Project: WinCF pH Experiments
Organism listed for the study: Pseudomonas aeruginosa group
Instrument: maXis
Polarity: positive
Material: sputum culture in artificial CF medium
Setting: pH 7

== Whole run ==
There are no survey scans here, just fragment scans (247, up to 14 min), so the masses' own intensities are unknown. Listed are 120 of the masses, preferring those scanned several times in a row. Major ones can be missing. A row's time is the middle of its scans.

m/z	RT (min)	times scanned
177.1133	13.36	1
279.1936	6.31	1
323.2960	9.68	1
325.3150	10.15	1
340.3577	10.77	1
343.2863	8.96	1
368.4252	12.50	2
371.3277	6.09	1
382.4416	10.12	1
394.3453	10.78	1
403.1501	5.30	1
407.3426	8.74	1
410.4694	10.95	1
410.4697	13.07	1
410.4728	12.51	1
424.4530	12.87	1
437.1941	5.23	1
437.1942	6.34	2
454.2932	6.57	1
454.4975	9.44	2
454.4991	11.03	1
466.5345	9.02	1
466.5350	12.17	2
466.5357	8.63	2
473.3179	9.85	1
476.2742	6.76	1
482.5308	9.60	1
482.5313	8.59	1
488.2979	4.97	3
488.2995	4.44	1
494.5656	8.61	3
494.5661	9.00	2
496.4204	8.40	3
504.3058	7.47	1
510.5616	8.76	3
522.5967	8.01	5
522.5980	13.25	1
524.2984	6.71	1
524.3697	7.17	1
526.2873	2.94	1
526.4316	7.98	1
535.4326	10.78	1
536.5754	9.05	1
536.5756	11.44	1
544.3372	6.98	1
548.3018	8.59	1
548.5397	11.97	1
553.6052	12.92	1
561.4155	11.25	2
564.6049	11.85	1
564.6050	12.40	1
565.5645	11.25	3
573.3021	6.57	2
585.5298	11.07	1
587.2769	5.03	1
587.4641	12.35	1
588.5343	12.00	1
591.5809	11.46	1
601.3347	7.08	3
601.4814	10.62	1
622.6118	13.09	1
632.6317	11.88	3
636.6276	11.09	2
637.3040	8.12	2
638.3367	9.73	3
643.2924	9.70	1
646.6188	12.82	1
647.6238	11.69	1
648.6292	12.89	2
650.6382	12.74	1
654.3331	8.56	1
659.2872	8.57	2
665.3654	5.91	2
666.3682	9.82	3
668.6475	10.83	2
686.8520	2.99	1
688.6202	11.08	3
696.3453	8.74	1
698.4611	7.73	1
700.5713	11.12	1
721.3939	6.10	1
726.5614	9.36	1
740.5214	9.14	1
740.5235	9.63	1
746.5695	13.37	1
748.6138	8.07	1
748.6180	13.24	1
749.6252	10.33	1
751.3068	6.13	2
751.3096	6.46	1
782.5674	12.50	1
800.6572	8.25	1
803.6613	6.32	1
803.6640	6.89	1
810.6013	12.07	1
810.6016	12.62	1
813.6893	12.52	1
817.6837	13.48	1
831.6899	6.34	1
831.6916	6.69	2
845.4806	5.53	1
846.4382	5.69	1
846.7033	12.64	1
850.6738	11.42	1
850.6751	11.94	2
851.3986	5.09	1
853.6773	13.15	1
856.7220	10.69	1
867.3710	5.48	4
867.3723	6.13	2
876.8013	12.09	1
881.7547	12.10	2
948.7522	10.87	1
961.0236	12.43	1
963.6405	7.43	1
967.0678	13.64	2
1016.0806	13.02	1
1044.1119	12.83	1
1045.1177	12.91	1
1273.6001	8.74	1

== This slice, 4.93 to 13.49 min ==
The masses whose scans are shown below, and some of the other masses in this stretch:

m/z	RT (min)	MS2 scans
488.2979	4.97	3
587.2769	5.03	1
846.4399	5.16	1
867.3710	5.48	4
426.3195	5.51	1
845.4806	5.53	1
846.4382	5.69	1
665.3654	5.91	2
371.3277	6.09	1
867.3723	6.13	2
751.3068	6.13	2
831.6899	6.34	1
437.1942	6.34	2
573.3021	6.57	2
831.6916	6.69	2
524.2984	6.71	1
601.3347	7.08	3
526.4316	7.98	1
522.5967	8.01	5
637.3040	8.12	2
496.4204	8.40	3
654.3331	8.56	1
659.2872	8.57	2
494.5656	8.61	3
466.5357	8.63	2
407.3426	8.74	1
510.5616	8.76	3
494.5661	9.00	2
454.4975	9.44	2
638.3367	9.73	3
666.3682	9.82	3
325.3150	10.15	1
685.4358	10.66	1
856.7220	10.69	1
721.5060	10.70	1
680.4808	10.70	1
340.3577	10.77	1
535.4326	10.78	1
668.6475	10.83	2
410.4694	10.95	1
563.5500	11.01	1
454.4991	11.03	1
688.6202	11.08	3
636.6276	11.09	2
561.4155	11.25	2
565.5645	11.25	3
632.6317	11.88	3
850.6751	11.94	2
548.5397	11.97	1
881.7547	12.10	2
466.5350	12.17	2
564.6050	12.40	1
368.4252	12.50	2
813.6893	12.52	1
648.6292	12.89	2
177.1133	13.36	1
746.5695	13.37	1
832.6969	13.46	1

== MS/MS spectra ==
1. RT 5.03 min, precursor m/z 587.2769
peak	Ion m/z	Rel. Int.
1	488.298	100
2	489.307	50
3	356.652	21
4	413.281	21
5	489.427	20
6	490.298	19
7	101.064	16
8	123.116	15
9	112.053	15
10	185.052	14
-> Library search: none. No formula scored well. Low-mass fragments fit 123.116 C9H15+.

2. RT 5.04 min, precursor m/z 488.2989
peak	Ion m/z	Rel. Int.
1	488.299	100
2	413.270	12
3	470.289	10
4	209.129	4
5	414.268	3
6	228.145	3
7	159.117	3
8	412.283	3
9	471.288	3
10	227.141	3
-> glycocholic acid, CC(CCC(=O)NCC(=O)O)C1CCC2C3C(O)CC4CC(O)CCC4(C)C3CC(O)C12C or a close isomer (C26H43NO6, [M+Na]+). Class: Steroids and steroid derivatives.
Chance of each structure for C26H43NO6 [M+Na]+:
glycocholic acid, CC(CCC(=O)NCC(=O)O)C1CCC2C3C(O)CC4CC(O)CCC4(C)C3CC(O)C12C, p=0.45
CC(CCC(=O)NCC(=O)O)C1CCC2C3(O)CCC4CC(O)CCC4(C)C3CC(O)C12C, p=0.07
CC(CCC(=O)NCC(=O)O)C1CCC2C3CC(O)C4CC(O)CCC4(C)C3CC(O)C12C, p=0.04
something else, p=0.44
Peak assignments:
m/z 159.117 C12H15+
m/z 227.141 C14H20NaO+
m/z 413.270 C26H37O4+
m/z 470.289 C26H41NNaO5+
m/z 488.299 precursor

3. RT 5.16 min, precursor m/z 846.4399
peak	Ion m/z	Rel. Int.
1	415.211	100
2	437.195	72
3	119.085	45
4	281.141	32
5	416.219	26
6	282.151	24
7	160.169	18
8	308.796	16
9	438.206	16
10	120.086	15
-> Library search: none. No formula scored well. Low-mass fragments fit 160.169 C9H22NO+, 119.085 C9H11+.

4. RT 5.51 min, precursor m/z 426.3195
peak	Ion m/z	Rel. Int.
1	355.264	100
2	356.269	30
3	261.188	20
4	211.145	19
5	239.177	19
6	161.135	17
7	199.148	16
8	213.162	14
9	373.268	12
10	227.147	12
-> [M+NH4]+ of C24H40O5; a weak lead is cholic acid, CC(CCC(=O)O)C1CCC2C3C(O)CC4CC(O)CCC4(C)C3CC(O)C12C or something close to it.

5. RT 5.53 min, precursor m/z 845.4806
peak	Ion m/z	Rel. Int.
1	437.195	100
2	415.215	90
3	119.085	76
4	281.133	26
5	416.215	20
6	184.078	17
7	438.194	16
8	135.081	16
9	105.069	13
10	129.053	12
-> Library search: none. No formula scored well. Low-mass fragments fit 135.081 C9H11O+, 119.085 C9H11+, 105.069 C8H9+.

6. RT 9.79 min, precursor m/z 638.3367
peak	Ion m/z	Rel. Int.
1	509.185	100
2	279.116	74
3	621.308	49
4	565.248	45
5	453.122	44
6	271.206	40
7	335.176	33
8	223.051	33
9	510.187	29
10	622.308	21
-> Composition C33H54NO7P2+; not identified further.
Peak assignments:
m/z 223.051 C11H12O3P+
m/z 271.206 C19H27O+
m/z 453.122 C21H27O7P2+
m/z 509.185 C25H35O7P2+
m/z 565.248 C29H43O7P2+
m/z 621.308 C33H51O7P2+
m/z 622.308 C32H50NO7P2+

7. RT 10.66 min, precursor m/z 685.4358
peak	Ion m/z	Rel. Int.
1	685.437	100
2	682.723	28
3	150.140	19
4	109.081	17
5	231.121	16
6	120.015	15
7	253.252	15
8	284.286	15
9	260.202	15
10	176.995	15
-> Composition C42H63NaO4P+; not identified further. This ion alone may not settle the call.

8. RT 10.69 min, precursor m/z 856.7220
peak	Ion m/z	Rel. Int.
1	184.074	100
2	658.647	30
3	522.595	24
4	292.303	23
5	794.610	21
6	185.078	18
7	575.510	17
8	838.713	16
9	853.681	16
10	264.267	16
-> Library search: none. No formula scored well. Losses from the precursor: H2O to 838.713.

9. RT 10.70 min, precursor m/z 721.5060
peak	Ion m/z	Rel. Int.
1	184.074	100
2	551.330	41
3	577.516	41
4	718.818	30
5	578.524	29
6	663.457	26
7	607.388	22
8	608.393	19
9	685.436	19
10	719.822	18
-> Best ion formula, uncertain: C44H70N2O4P+. This ion alone may not settle the call.
Peak assignments:
m/z 551.330 C34H48O4P+
m/z 607.388 C38H56O4P+
m/z 663.457 C42H64O4P+

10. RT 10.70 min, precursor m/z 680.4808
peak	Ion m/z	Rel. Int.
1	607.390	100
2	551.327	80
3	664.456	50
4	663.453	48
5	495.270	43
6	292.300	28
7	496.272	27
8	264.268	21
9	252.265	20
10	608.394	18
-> Best ion formula, uncertain: C42H67NO4P+. Class: Organic phosphoric acids and derivatives.
Peak assignments:
m/z 264.268 C18H34N+
m/z 292.300 C20H38N+
m/z 496.272 C30H41O4P+•
m/z 551.327 C34H48O4P+
m/z 607.390 C38H56O4P+
m/z 663.453 C42H64O4P+

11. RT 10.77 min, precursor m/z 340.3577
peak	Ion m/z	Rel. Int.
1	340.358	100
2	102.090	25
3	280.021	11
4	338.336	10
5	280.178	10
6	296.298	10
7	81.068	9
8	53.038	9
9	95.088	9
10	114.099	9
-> Best ion formula, uncertain: C22H46NO+.

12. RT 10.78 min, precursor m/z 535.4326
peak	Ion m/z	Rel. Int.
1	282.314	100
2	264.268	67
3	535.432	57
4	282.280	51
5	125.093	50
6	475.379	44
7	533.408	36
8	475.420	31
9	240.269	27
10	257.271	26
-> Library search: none. No formula scored well.

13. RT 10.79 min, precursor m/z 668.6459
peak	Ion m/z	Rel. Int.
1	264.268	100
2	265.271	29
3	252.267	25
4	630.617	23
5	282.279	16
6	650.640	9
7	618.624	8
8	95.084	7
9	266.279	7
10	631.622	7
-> A weak lead: Cer 42:1;O3, C42H83NO4, [M+H]+. The selected precursor is its M+2 isotope peak.

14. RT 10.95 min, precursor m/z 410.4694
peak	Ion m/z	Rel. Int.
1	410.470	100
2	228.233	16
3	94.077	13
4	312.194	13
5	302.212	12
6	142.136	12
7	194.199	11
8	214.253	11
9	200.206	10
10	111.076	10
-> Best ion formula, uncertain: C28H60N+. This scan alone may not settle the call.

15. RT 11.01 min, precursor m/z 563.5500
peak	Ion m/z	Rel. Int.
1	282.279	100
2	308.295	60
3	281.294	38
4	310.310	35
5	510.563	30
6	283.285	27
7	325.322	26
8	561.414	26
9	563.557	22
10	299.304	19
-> Best ion formula, uncertain: C36H71N2O2+. This scan alone may not settle the call.

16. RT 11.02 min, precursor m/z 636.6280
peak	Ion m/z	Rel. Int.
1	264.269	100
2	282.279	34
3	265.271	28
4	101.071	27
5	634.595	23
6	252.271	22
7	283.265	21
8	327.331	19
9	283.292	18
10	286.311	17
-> Fragments are those of a ceramide. Mass fits Cer 18:1;O2/23:0, C41H81NO3, as [M+H]+.
Peak assignments:
m/z 264.269 C18H34N+
m/z 282.279 C18H36NO+
m/z 286.311 C18H40NO+

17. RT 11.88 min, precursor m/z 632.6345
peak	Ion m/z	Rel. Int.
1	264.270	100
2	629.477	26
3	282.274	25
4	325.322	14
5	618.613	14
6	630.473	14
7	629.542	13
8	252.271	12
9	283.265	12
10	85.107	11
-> [M+H-H2O]+ of Cer 18:1;O2/24:0, C42H83NO3 (rule-based lipid annotation).
Peak assignments:
m/z 264.270 C18H34N+

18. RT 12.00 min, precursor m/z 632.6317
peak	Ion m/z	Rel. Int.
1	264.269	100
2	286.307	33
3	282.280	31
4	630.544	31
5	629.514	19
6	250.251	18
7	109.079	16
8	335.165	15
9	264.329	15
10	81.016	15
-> ceramide; Cer 18:1;O2/24:0; C42H83NO3; [M+H-H2O]+.
Peak assignments:
m/z 250.251 C17H32N+
m/z 264.269 C18H34N+
m/z 282.280 C18H36NO+

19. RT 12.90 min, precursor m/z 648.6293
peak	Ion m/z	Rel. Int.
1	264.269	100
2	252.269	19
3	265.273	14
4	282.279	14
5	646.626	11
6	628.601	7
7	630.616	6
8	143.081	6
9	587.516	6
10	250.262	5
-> Cer 18:1;O2/24:1, C42H81NO3, [M+H]+; ceramide by its class-specific fragments. Double-bond positions are not determined.
Peak assignments:
m/z 252.269 C17H34N+
m/z 264.269 C18H34N+
m/z 282.279 C18H36NO+
m/z 630.616 C42H80NO2+

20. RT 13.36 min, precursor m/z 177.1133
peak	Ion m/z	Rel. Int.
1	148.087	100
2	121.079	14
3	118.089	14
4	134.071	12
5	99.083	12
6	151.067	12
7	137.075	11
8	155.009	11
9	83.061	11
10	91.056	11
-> Best ion formula, uncertain: C9H13N4+.

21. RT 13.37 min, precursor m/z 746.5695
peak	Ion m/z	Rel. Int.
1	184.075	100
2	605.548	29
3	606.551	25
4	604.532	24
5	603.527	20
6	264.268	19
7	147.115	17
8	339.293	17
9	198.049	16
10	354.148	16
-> Best ion formula, uncertain: C41H81NO8P+. Class: Glycerophospholipids.
Peak assignments:
m/z 264.268 C18H34N+
m/z 339.293 C24H37N+•
m/z 604.532 C38H70NO4+
m/z 605.548 C39H73O4+

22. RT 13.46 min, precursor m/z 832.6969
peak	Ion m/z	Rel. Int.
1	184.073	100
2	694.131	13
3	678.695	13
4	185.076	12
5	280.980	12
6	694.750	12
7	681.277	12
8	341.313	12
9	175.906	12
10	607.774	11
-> Best ion formula, uncertain: C47H96N2O7P+. The selected precursor is its M+1 isotope peak.

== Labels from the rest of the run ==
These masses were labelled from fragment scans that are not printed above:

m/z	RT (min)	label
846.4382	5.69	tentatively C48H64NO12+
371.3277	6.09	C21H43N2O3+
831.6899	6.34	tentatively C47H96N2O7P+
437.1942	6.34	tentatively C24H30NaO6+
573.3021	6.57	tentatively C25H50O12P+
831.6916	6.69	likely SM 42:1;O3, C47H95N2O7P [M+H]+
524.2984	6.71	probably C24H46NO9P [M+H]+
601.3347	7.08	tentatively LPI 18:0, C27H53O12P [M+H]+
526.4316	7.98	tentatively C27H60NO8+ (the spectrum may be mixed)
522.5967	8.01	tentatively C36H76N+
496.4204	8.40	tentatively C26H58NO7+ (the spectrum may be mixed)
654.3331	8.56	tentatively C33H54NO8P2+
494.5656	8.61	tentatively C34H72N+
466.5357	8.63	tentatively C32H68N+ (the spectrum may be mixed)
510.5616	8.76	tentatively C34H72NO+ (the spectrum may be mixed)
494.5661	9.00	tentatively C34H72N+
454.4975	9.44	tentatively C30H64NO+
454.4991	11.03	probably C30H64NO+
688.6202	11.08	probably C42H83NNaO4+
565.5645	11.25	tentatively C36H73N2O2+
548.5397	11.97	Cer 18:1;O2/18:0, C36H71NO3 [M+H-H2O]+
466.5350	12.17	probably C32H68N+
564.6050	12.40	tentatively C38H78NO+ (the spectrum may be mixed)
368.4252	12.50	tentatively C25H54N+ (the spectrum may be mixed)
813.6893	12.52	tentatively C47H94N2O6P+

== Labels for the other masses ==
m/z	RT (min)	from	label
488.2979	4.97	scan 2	glycocholic acid or an isomer, C26H43NO6 [M+Na]+
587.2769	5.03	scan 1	unlabelled
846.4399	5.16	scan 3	unlabelled
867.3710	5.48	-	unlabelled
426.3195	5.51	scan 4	tentatively cholic acid or an isomer, C24H40O5 [M+NH4]+
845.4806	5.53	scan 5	unlabelled
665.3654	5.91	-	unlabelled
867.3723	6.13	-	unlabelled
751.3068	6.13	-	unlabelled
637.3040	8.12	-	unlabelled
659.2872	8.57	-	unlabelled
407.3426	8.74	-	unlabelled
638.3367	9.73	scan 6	C33H54NO7P2+
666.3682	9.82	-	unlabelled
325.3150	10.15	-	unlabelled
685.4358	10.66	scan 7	probably C42H63NaO4P+
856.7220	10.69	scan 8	unlabelled
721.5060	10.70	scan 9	tentatively C44H70N2O4P+
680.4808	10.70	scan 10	tentatively C42H67NO4P+
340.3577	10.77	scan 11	tentatively C22H46NO+
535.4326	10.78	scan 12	unlabelled
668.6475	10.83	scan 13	perhaps an isotope peak of C42H84NO4+
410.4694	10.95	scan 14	tentatively C28H60N+
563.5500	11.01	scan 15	tentatively C36H71N2O2+
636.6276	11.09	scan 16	Cer 18:1;O2/23:0, C41H81NO3 [M+H]+
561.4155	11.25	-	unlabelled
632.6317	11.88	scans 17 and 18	Cer 18:1;O2/24:0, C42H83NO3 [M+H-H2O]+
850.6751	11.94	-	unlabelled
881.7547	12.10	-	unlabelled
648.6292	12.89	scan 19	Cer 18:1;O2/24:1, C42H81NO3 [M+H]+
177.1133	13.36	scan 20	tentatively C9H13N4+
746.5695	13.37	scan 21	tentatively C41H81NO8P+
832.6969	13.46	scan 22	perhaps an isotope peak of C47H96N2O7P+